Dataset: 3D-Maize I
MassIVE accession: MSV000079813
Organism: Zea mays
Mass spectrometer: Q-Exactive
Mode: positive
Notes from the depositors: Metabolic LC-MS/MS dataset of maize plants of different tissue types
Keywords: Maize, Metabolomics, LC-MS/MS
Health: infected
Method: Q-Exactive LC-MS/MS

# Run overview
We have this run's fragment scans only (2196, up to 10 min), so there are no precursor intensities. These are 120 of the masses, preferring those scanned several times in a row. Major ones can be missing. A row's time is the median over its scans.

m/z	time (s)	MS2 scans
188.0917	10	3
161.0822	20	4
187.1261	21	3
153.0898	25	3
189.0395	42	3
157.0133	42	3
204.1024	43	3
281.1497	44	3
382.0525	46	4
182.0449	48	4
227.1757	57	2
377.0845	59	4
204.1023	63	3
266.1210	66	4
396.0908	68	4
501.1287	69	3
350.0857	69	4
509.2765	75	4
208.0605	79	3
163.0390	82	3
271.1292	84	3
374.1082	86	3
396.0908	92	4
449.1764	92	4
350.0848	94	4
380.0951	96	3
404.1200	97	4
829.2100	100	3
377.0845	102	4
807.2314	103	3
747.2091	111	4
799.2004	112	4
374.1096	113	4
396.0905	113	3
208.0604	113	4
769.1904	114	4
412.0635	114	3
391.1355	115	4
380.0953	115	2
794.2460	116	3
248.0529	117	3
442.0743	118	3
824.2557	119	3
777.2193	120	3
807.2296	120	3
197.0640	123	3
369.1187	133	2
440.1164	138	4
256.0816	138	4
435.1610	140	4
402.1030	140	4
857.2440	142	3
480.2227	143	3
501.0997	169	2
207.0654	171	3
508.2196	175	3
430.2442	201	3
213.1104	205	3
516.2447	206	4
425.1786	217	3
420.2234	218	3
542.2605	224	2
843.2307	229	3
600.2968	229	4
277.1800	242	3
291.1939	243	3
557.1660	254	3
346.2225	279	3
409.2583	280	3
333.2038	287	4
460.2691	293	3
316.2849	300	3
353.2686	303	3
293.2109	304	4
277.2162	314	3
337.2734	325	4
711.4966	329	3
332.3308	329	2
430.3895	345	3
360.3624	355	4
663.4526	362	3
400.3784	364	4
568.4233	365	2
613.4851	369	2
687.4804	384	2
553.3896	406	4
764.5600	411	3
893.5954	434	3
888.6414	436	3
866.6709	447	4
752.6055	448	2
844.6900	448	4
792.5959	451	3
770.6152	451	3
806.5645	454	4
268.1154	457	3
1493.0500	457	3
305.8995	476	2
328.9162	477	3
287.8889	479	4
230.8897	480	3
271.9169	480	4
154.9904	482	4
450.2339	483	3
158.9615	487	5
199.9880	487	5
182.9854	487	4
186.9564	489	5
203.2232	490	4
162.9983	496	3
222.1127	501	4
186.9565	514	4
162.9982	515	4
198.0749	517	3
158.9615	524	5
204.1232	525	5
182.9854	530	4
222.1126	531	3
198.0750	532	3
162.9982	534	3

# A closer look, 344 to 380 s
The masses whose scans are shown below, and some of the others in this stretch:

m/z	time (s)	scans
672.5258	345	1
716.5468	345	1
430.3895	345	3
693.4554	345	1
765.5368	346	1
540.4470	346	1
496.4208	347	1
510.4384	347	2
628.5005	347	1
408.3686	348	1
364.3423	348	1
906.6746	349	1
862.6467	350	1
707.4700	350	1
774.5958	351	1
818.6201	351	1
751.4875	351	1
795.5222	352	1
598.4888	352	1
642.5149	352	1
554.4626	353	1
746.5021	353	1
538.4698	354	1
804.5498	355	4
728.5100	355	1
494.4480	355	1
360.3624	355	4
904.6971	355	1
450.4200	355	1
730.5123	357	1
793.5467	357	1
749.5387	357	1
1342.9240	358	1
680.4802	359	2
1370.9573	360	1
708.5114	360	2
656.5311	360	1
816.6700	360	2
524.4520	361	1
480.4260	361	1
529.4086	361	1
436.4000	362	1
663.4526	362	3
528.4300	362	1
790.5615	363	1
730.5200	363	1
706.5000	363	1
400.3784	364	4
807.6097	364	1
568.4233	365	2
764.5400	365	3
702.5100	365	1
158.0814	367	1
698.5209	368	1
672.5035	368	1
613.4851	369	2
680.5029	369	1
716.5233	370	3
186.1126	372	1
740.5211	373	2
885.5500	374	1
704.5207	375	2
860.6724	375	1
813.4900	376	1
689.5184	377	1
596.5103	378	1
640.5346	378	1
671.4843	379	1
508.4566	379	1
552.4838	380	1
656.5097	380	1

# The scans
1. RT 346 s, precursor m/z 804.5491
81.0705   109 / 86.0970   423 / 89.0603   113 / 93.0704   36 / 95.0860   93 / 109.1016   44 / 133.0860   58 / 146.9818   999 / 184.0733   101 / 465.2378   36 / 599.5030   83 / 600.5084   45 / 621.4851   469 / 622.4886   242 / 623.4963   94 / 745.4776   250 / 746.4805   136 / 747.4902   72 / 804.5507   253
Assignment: A weak lead: PC 36:4, C44H80NO8P, [M+Na]+. (p = 0.59).
Assigned peaks:
  804.5507 = precursor
  745.4776 = C41H71NaO8P+ (loss of C3H9N)
  600.5084 = C33H72NNaO4P+
  146.9818 = C2H5NaO4P+
  109.1016 = C8H13+
  95.0860 = C7H11+
  86.0970 = C5H12N+
  81.0705 = C6H9+

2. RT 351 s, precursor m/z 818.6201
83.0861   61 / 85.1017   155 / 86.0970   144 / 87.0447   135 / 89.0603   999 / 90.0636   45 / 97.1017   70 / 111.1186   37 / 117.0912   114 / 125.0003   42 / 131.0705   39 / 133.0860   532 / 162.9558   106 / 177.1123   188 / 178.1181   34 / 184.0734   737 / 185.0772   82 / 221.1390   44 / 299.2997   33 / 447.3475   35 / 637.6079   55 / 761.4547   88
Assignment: Small ions: 117.0912 C6H13O2+, 97.1017 C7H13+, 89.0603 C4H9O2+, 87.0447 C4H7O2+, 86.0970 C5H12N+, 85.1017 C6H13+, 83.0861 C6H11+. Often a marker: 89.0603 (polyethylene glycol unit); isomers are possible.

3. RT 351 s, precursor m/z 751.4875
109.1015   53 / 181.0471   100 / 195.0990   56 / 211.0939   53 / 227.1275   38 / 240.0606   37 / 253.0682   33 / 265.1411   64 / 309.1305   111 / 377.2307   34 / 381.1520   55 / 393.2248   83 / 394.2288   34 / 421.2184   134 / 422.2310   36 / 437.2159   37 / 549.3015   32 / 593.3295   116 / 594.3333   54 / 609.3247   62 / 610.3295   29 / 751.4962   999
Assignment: Small ions: 109.1015 C8H13+.

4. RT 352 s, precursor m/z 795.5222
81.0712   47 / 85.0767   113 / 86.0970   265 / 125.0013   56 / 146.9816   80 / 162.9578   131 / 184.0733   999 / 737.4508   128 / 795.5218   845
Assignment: Small ions: 86.0970 C5H12N+, 85.0767 C4H9N2+.

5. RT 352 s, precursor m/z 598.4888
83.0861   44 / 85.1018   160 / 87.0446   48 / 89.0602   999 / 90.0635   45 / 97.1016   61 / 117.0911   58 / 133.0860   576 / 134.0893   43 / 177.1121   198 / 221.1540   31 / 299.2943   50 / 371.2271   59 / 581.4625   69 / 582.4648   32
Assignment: [M+NH4]+ of C31H64O9; a weak lead is CCCCCCCCCCCCCCCOCCOCCOCCOCCOCCOCCOCCOCCO or something close to it. (p = 0.67).
Assigned peaks:
  581.4625 = C31H65O9+ (loss of NH3)
  371.2271 = C16H35O9+
  299.2943 = C19H39O2+
  117.0911 = C6H13O2+
  97.1016 = C7H13+
  87.0446 = C4H7O2+
  85.1018 = C6H13+
  83.0861 = C6H11+

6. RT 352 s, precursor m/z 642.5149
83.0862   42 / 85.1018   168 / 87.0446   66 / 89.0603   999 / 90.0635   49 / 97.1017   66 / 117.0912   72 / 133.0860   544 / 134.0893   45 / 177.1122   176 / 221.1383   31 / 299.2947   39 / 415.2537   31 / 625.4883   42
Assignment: [M+NH4]+ of C33H68O10; a weak lead is CCCCCCCCCCCCCCCOCCOCCOCCOCCOCCOCCOCCOCCOCCO or something close to it. (p = 0.52). Class: Organooxygen compounds.
Assigned peaks:
  625.4883 = C33H69O10+ (loss of NH3)
  177.1122 = C8H17O4+
  133.0860 = C6H13O3+
  117.0912 = C6H13O2+
  97.1017 = C7H13+
  89.0603 = C4H9O2+
  87.0446 = C4H7O2+
  85.1018 = C6H13+
  83.0862 = C6H11+

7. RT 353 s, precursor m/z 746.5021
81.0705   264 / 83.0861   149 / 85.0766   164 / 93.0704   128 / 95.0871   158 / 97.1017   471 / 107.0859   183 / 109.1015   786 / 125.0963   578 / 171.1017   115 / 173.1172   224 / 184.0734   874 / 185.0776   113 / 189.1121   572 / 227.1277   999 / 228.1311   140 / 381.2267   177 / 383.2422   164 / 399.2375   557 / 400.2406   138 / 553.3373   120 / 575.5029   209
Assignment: Small ions: 125.0963 C8H13O+, 109.1015 C8H13+, 107.0859 C8H11+, 97.1017 C7H13+, 93.0704 C7H9+, 85.0766 C4H9N2+, 83.0861 C6H11+, 81.0705 C6H9+.

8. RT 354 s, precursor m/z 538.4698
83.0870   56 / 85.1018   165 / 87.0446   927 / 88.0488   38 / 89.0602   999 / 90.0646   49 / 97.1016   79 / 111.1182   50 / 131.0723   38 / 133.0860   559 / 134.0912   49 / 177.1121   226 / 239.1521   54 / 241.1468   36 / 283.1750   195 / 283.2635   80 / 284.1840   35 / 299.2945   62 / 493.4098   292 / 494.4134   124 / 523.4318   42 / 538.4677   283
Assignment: Best ion formula, uncertain: C29H64NO7+. The call may need more than this one scan. (p = 0.57).
Possible structures for C29H60O7 [M+NH4]+ (probability):
  CCCCCCCCCCCCCCOCC(C)OCC(C)OCC(C)OCCOCCOCCO 22%
  none of these 78%
Assigned peaks:
  538.4677 = precursor
  493.4098 = C27H57O7+ (loss of C2H7N)
  283.2635 = C18H35O2+
  283.1750 = C12H27O7+
  97.1016 = C7H13+
  87.0446 = C4H7O2+
  85.1018 = C6H13+

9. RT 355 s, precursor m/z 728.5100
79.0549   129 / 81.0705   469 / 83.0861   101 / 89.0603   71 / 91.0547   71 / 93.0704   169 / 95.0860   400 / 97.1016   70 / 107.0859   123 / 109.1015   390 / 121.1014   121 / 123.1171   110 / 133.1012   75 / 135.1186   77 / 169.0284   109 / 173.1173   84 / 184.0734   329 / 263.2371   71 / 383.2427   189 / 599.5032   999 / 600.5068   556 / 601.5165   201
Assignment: Small ions: 133.1012 C10H13+, 123.1171 C9H15+, 121.1014 C9H13+, 109.1015 C8H13+, 107.0859 C8H11+, 97.1016 C7H13+, 95.0860 C7H11+, 93.0704 C7H9+, 91.0547 C7H7+, 89.0603 C4H9O2+, 83.0861 C6H11+, 81.0705 C6H9+, 79.0549 C6H7+.

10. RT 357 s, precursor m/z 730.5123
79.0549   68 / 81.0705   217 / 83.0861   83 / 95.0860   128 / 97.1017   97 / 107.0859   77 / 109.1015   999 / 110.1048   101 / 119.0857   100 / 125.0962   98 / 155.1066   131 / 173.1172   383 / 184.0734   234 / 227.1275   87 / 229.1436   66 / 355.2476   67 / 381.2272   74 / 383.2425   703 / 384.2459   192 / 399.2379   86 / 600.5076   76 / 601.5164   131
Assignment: Ranked ion formulas (unconfirmed): C39H72NO11+ 0.18. Small ions: 125.0962 C8H13O+, 119.0857 C9H11+, 109.1015 C8H13+, 107.0859 C8H11+, 97.1017 C7H13+, 95.0860 C7H11+, 83.0861 C6H11+, 81.0705 C6H9+, 79.0549 C6H7+.

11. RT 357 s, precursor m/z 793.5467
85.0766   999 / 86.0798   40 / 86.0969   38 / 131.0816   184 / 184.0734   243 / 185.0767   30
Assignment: Best ion formula, uncertain: C42H79N2NaO8P+. Another ion of the same compound would help confirm this. (p = 0.61).
Assigned peaks:
  131.0816 = C5H11N2O2+
  85.0766 = C4H9N2+

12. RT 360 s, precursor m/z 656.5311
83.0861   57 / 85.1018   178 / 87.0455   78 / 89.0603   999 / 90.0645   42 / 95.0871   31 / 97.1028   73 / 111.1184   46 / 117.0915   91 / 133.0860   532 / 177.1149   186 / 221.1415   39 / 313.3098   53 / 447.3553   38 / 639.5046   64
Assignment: [M+NH4]+ of C34H70O10; a weak lead is CCCCCCCCCCCCCCCCOCCOCCOCCOCCOCCOCCOCCOCCOCCO or something close to it. (p = 0.67).
Assigned peaks:
  639.5046 = C34H71O10+ (loss of NH3)
  313.3098 = C20H41O2+
  117.0915 = C6H13O2+
  85.1018 = C6H13+
  83.0861 = C6H11+

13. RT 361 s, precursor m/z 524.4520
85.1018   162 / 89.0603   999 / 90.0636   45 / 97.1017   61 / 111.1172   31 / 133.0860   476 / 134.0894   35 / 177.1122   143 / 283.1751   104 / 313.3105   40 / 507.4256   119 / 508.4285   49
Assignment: [M+NH4]+ of C28H58O7; a weak lead is CCCCCCCCCCCCCCCCOCCOCCOCCOCCOCCOCCO or something close to it. (p = 0.57). Class: Organooxygen compounds.
Assigned peaks:
  507.4256 = C28H59O7+ (loss of NH3)
  283.1751 = C12H27O7+
  97.1017 = C7H13+
  85.1018 = C6H13+

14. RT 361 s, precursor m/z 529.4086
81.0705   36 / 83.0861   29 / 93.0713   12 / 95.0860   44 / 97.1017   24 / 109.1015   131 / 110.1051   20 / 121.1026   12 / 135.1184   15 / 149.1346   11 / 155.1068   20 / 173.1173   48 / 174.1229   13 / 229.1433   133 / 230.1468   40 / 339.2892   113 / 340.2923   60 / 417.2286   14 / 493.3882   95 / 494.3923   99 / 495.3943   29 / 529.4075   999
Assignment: Comes out with scan 13, and the two masses fit one molecule, C28H58O7, as [M+NH4]+ there and [M+Na]+ here. [M+Na]+ of C28H58O7; a weak lead is CCCCCCCCCCCCCCCCOCCOCCOCCOCCOCCOCCO or something close to it. (p = 0.52). Class: Organooxygen compounds. Another ion of the same compound would help confirm this.
Assigned peaks:
  529.4075 = precursor
  339.2892 = C19H40NaO3+ (loss of C9H18O4)
  229.1433 = C12H21O4+
  173.1173 = C9H17O3+
  155.1068 = C9H15O2+
  109.1015 = C8H13+
  97.1017 = C7H13+
  95.0860 = C7H11+
  83.0861 = C6H11+
  81.0705 = C6H9+

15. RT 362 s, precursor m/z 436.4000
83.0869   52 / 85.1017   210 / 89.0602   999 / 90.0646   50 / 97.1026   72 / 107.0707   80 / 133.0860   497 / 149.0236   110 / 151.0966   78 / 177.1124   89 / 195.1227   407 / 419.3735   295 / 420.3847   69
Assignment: Likely 2-[2-[2-(2-hexadecoxyethoxy)ethoxy]ethoxy]ethanol, CCCCCCCCCCCCCCCCOCCOCCOCCOCCO or a close isomer (C24H50O5, [M+NH4]+). (p = 0.72).
Assigned peaks:
  419.3735 = C24H51O5+ (loss of NH3)
  195.1227 = C8H19O5+
  151.0966 = C6H15O4+
  107.0707 = C4H11O3+
  85.1017 = C6H13+

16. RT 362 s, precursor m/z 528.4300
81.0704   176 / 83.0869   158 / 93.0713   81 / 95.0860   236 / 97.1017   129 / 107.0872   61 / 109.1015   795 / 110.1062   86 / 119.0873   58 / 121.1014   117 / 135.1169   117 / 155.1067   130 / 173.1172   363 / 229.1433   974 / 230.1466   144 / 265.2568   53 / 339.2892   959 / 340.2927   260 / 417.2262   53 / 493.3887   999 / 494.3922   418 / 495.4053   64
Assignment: Small ions: 135.1169 C10H15+, 121.1014 C9H13+, 109.1015 C8H13+, 97.1017 C7H13+, 95.0860 C7H11+, 81.0704 C6H9+.

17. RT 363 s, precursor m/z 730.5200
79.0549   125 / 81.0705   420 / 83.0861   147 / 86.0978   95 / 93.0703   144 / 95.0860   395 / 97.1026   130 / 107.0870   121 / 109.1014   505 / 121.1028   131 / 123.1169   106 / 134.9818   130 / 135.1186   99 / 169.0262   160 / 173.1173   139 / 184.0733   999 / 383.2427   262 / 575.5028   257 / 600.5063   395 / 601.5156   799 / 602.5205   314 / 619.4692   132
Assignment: Small ions: 123.1169 C9H15+, 109.1014 C8H13+, 95.0860 C7H11+, 93.0703 C7H9+, 83.0861 C6H11+, 81.0705 C6H9+, 79.0549 C6H7+.

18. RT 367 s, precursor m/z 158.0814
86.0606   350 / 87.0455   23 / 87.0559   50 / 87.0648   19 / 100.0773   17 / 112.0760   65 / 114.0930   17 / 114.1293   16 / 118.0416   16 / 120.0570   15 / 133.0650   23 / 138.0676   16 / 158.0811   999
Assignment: Ion formula C7H12NO3+; adduct and structure open. Possibly formed in the source. (p = 0.93).
Assigned peaks:
  158.0811 = precursor
  112.0760 = C6H10NO+ (loss of CH2O2)
  86.0606 = C4H8NO+ (loss of C3H4O2)

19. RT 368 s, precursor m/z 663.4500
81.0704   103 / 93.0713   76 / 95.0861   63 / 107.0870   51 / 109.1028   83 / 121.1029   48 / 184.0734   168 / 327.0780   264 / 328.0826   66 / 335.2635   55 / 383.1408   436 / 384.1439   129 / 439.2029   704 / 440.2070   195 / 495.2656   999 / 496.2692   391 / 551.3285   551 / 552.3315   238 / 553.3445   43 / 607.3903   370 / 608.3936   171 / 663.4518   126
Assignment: Formula C42H63O4P, ion [M+H]+. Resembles Tris(2,4-di-tert-butylphenyl)phosphate (CC(C)(C)c1ccc(OP(=O)(Oc2ccc(C(C)(C)C)cc2C(C)(C)C)Oc2ccc(C(C)(C)C)cc2C(C)(C)C)c(C(C)(C)C)c1) but not peak for peak; possibly an isomer.
Assigned peaks:
  663.4518 = precursor
  607.3903 = C38H56O4P+ (loss of C4H8)
  551.3285 = C34H48O4P+ (loss of C8H16)
  495.2656 = C30H40O4P+ (loss of C12H24)
  439.2029 = C26H32O4P+
  383.1408 = C22H24O4P+
  327.0780 = C18H16O4P+

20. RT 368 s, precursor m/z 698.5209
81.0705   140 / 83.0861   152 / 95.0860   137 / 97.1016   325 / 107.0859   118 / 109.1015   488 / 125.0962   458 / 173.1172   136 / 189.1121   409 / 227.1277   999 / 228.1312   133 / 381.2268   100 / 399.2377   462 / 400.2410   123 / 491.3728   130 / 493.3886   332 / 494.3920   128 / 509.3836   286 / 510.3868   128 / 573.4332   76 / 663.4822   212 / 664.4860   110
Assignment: Best ion formula, uncertain: C39H72NO9+.
Assigned peaks:
  663.4822 = C39H67O8+ (loss of H2O + NH3)
  509.3836 = C30H53O6+ (loss of C9H19NO3)
  493.3886 = C30H53O5+
  491.3728 = C30H51O5+
  399.2377 = C21H35O7+
  381.2268 = C21H33O6+
  227.1277 = C12H19O4+
  189.1121 = C9H17O4+
  173.1172 = C9H17O3+
  125.0962 = C8H13O+
  109.1015 = C8H13+
  107.0859 = C8H11+
  97.1016 = C7H13+
  95.0860 = C7H11+
  83.0861 = C6H11+
  81.0705 = C6H9+

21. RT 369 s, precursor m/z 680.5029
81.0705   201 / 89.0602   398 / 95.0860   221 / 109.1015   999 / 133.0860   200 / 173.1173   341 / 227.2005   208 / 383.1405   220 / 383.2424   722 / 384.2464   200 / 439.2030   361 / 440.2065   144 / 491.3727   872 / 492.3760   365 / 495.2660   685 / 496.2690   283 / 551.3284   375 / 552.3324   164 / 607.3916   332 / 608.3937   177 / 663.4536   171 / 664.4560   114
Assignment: Small ions: 109.1015 C8H13+, 95.0860 C7H11+, 89.0602 C4H9O2+, 81.0705 C6H9+. Often a marker: 89.0602 (polyethylene glycol unit); isomers are possible.

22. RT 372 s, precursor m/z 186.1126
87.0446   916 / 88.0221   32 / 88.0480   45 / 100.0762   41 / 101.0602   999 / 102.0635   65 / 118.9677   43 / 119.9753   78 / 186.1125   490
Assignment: Ion formula C9H16NO3+; adduct and structure open. (p = 0.99).
Assigned peaks:
  186.1125 = precursor
  101.0602 = C5H9O2+ (loss of C4H7NO)
  100.0762 = C5H10NO+ (loss of C4H6O2)
  87.0446 = C4H7O2+ (loss of C5H9NO)

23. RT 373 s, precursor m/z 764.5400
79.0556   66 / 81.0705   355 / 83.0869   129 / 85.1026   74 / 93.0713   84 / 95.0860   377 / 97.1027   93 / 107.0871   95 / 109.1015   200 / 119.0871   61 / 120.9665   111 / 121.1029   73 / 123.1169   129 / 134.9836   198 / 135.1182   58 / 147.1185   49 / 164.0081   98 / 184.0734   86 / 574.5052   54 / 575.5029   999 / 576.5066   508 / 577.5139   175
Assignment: Fragments are those of a phosphatidylglycerol (or its isomer BMP). Mass fits PG 34:2, C40H75O10P, as [M+NH4]+.
Assigned peaks:
  575.5029 = C37H67O4+
  574.5052 = C33H68NO6+ (loss of C7H11O4P)
  134.9836 = C3H4O4P+
  123.1169 = C9H15+
  109.1015 = C8H13+
  95.0860 = C7H11+
  81.0705 = C6H9+

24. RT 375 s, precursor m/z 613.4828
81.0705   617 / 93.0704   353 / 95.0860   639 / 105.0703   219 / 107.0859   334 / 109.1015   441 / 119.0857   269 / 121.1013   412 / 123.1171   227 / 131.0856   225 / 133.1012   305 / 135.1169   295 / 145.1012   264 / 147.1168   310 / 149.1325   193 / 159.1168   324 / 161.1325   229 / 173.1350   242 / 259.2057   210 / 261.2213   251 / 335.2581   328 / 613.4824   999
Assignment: Likely formula C39H64O5 ([M+H]+, ion C39H65O5+). (p = 0.96).
Assigned peaks:
  613.4824 = precursor
  335.2581 = C21H35O3+
  261.2213 = C18H29O+
  259.2057 = C18H27O+
  161.1325 = C12H17+
  159.1168 = C12H15+
  149.1325 = C11H17+
  147.1168 = C11H15+
  145.1012 = C11H13+
  135.1169 = C10H15+
  133.1012 = C10H13+
  131.0856 = C10H11+
  123.1171 = C9H15+
  121.1013 = C9H13+
  119.0857 = C9H11+
  109.1015 = C8H13+
  107.0859 = C8H11+
  105.0703 = C8H9+
  95.0860 = C7H11+
  93.0704 = C7H9+
  81.0705 = C6H9+

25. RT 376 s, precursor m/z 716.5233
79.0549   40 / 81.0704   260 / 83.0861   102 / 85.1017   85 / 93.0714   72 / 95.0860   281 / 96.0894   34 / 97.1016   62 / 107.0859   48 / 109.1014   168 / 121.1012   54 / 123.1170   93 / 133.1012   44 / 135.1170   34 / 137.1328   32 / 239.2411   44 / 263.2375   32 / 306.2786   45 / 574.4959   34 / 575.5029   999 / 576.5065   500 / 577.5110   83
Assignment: Level 3: PE 34:2 | C39H74NO8P | [M+H]+.
Assigned peaks:
  575.5029 = C37H67O4+ (loss of C2H8NO4P)
  306.2786 = C20H36NO+
  133.1012 = C10H13+
  123.1170 = C9H15+
  121.1012 = C9H13+
  109.1014 = C8H13+
  107.0859 = C8H11+
  97.1016 = C7H13+
  95.0860 = C7H11+
  85.1017 = C6H13+
  83.0861 = C6H11+
  81.0704 = C6H9+

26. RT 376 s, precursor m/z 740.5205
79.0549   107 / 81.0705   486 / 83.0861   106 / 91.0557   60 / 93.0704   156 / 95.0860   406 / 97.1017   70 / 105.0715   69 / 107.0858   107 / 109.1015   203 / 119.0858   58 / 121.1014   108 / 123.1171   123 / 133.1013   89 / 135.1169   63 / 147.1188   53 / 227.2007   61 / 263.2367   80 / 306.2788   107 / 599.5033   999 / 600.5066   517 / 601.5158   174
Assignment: PE 36:4, C41H74NO8P, [M+H]+; phosphatidylethanolamine by its class-specific fragments.
Assigned peaks:
  599.5033 = C39H67O4+ (loss of C2H8NO4P)
  306.2788 = C20H36NO+
  263.2367 = C18H31O+
  227.2007 = C14H27O2+
  135.1169 = C10H15+
  133.1013 = C10H13+
  123.1171 = C9H15+
  121.1014 = C9H13+
  119.0858 = C9H11+
  109.1015 = C8H13+
  107.0858 = C8H11+
  97.1017 = C7H13+
  95.0860 = C7H11+
  93.0704 = C7H9+
  83.0861 = C6H11+
  81.0705 = C6H9+
  79.0549 = C6H7+

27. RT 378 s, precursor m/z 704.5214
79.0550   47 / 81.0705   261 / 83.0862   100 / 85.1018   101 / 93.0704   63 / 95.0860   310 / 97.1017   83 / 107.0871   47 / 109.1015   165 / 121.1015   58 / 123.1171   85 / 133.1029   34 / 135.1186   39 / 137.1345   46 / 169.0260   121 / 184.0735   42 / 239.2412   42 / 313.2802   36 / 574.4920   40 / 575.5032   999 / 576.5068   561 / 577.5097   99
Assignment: Ion formula C38H75NO8P+; adduct and structure open. (p = 0.97).
Assigned peaks:
  575.5032 = C37H67O4+
  184.0735 = C5H15NO4P+
  169.0260 = C4H10O5P+
  123.1171 = C9H15+
  121.1015 = C9H13+
  109.1015 = C8H13+
  97.1017 = C7H13+
  95.0860 = C7H11+
  93.0704 = C7H9+
  85.1018 = C6H13+
  83.0862 = C6H11+
  81.0705 = C6H9+
  79.0550 = C6H7+

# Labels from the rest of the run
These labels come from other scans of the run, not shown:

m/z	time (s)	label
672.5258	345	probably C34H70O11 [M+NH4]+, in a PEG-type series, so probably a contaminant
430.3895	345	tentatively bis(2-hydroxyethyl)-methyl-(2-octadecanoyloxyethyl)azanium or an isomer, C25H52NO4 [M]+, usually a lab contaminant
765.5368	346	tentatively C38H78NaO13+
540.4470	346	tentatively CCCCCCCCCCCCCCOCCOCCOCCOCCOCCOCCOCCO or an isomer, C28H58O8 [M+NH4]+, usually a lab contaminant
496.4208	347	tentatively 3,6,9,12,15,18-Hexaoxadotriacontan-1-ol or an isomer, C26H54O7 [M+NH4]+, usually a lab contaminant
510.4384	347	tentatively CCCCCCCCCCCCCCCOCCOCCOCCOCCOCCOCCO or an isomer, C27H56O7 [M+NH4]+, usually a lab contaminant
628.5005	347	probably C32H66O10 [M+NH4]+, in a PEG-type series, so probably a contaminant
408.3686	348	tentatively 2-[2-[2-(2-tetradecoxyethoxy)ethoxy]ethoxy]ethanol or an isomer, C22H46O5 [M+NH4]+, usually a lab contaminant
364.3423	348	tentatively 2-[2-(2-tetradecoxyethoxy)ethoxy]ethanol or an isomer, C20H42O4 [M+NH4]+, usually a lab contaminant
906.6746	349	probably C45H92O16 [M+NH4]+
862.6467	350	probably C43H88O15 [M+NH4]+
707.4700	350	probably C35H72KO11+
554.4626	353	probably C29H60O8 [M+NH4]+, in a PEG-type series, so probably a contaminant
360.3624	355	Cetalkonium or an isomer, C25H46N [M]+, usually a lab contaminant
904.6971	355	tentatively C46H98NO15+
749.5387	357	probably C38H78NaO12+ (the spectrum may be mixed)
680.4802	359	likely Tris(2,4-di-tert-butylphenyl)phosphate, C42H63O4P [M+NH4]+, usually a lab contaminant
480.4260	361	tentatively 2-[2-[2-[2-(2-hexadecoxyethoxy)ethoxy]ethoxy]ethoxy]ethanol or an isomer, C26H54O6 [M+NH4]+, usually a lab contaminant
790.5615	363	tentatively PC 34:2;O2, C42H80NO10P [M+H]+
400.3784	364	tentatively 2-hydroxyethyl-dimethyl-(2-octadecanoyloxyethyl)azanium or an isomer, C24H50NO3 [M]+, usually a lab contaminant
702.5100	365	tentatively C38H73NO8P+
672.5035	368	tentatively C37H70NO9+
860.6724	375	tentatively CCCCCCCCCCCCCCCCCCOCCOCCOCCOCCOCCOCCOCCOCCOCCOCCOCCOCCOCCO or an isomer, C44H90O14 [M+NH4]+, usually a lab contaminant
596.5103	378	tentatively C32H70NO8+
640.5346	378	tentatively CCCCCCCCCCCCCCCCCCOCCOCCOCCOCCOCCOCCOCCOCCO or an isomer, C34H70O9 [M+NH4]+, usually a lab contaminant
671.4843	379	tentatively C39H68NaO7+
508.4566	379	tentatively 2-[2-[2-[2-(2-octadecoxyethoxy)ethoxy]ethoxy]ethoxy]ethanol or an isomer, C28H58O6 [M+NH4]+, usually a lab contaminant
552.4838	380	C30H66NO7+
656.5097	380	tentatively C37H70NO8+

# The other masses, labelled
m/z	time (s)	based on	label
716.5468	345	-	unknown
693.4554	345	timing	probably [M+K]+ of the molecule that gives 672.5258 (C34H70O11), in a PEG-type series, so probably a contaminant
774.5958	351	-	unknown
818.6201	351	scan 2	unknown
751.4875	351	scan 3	unknown
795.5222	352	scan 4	unknown
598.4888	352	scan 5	tentatively CCCCCCCCCCCCCCCOCCOCCOCCOCCOCCOCCOCCOCCO or an isomer, C31H64O9 [M+NH4]+, usually a lab contaminant
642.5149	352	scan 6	tentatively CCCCCCCCCCCCCCCOCCOCCOCCOCCOCCOCCOCCOCCOCCO or an isomer, C33H68O10 [M+NH4]+, usually a lab contaminant
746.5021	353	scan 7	unknown
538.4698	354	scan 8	tentatively C29H64NO7+
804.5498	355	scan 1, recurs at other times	tentatively PC 36:4, C44H80NO8P [M+Na]+ (perhaps background, or a peak's tail)
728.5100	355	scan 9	unknown
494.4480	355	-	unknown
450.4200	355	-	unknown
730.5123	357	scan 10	unknown
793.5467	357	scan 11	tentatively C42H79N2NaO8P+
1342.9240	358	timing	probably [2M+NH4]+ of the molecule that gives 680.4802 (likely Tris(2,4-di-tert-butylphenyl)phosphate), usually a lab contaminant
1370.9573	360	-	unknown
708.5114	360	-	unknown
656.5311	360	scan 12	tentatively CCCCCCCCCCCCCCCCOCCOCCOCCOCCOCCOCCOCCOCCOCCO or an isomer, C34H70O10 [M+NH4]+, usually a lab contaminant
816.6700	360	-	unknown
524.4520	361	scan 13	tentatively CCCCCCCCCCCCCCCCOCCOCCOCCOCCOCCOCCO or an isomer, C28H58O7 [M+NH4]+, usually a lab contaminant
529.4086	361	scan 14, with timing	probably [M+Na]+ of the molecule that gives 524.4520 (tentatively CCCCCCCCCCCCCCCCOCCOCCOCCOCCOCCOCCO or an isomer), usually a lab contaminant
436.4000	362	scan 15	likely 2-[2-[2-(2-hexadecoxyethoxy)ethoxy]ethoxy]ethanol or an isomer, C24H50O5 [M+NH4]+, usually a lab contaminant
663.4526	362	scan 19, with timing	probably [M+H]+ of the molecule that gives 680.4802 (likely Tris(2,4-di-tert-butylphenyl)phosphate), usually a lab contaminant
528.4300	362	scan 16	unknown
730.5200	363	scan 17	unknown
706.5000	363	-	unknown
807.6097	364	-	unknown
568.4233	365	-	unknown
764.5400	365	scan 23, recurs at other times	PG 34:2 or its isomer BMP, C40H75O10P [M+NH4]+ (perhaps background, or a peak's tail)
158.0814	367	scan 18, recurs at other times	probably C7H12NO3+ (perhaps background, or a peak's tail)
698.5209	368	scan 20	tentatively C39H72NO9+
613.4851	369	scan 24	probably C39H64O5 [M+H]+
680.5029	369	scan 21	unknown
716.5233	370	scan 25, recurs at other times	PE 34:2, C39H74NO8P [M+H]+ (perhaps background, or a peak's tail)
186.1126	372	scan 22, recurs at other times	C9H16NO3+ (perhaps background, or a peak's tail)
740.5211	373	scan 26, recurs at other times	PE 36:4, C41H74NO8P [M+H]+ (perhaps background, or a peak's tail)
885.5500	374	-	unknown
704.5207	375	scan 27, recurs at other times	C38H75NO8P+ (perhaps background, or a peak's tail)
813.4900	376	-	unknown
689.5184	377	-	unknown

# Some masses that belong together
- At 345 s, 2 masses probably come from one molecule, C34H70O11, in a PEG-type series, so probably a contaminant: 672.5258 [M+NH4]+ and 693.4554 [M+K]+.
- At 359 s, 3 masses probably come from one molecule, likely Tris(2,4-di-tert-butylphenyl)phosphate (C42H63O4P), usually a lab contaminant: 680.4802 [M+NH4]+, 663.4526 [M+H]+ and 1342.9240 [2M+NH4]+.
- At 361 s, 2 masses probably come from one molecule, tentatively CCCCCCCCCCCCCCCCOCCOCCOCCOCCOCCOCCO or an isomer (C28H58O7), usually a lab contaminant: 524.4520 [M+NH4]+ and 529.4086 [M+Na]+.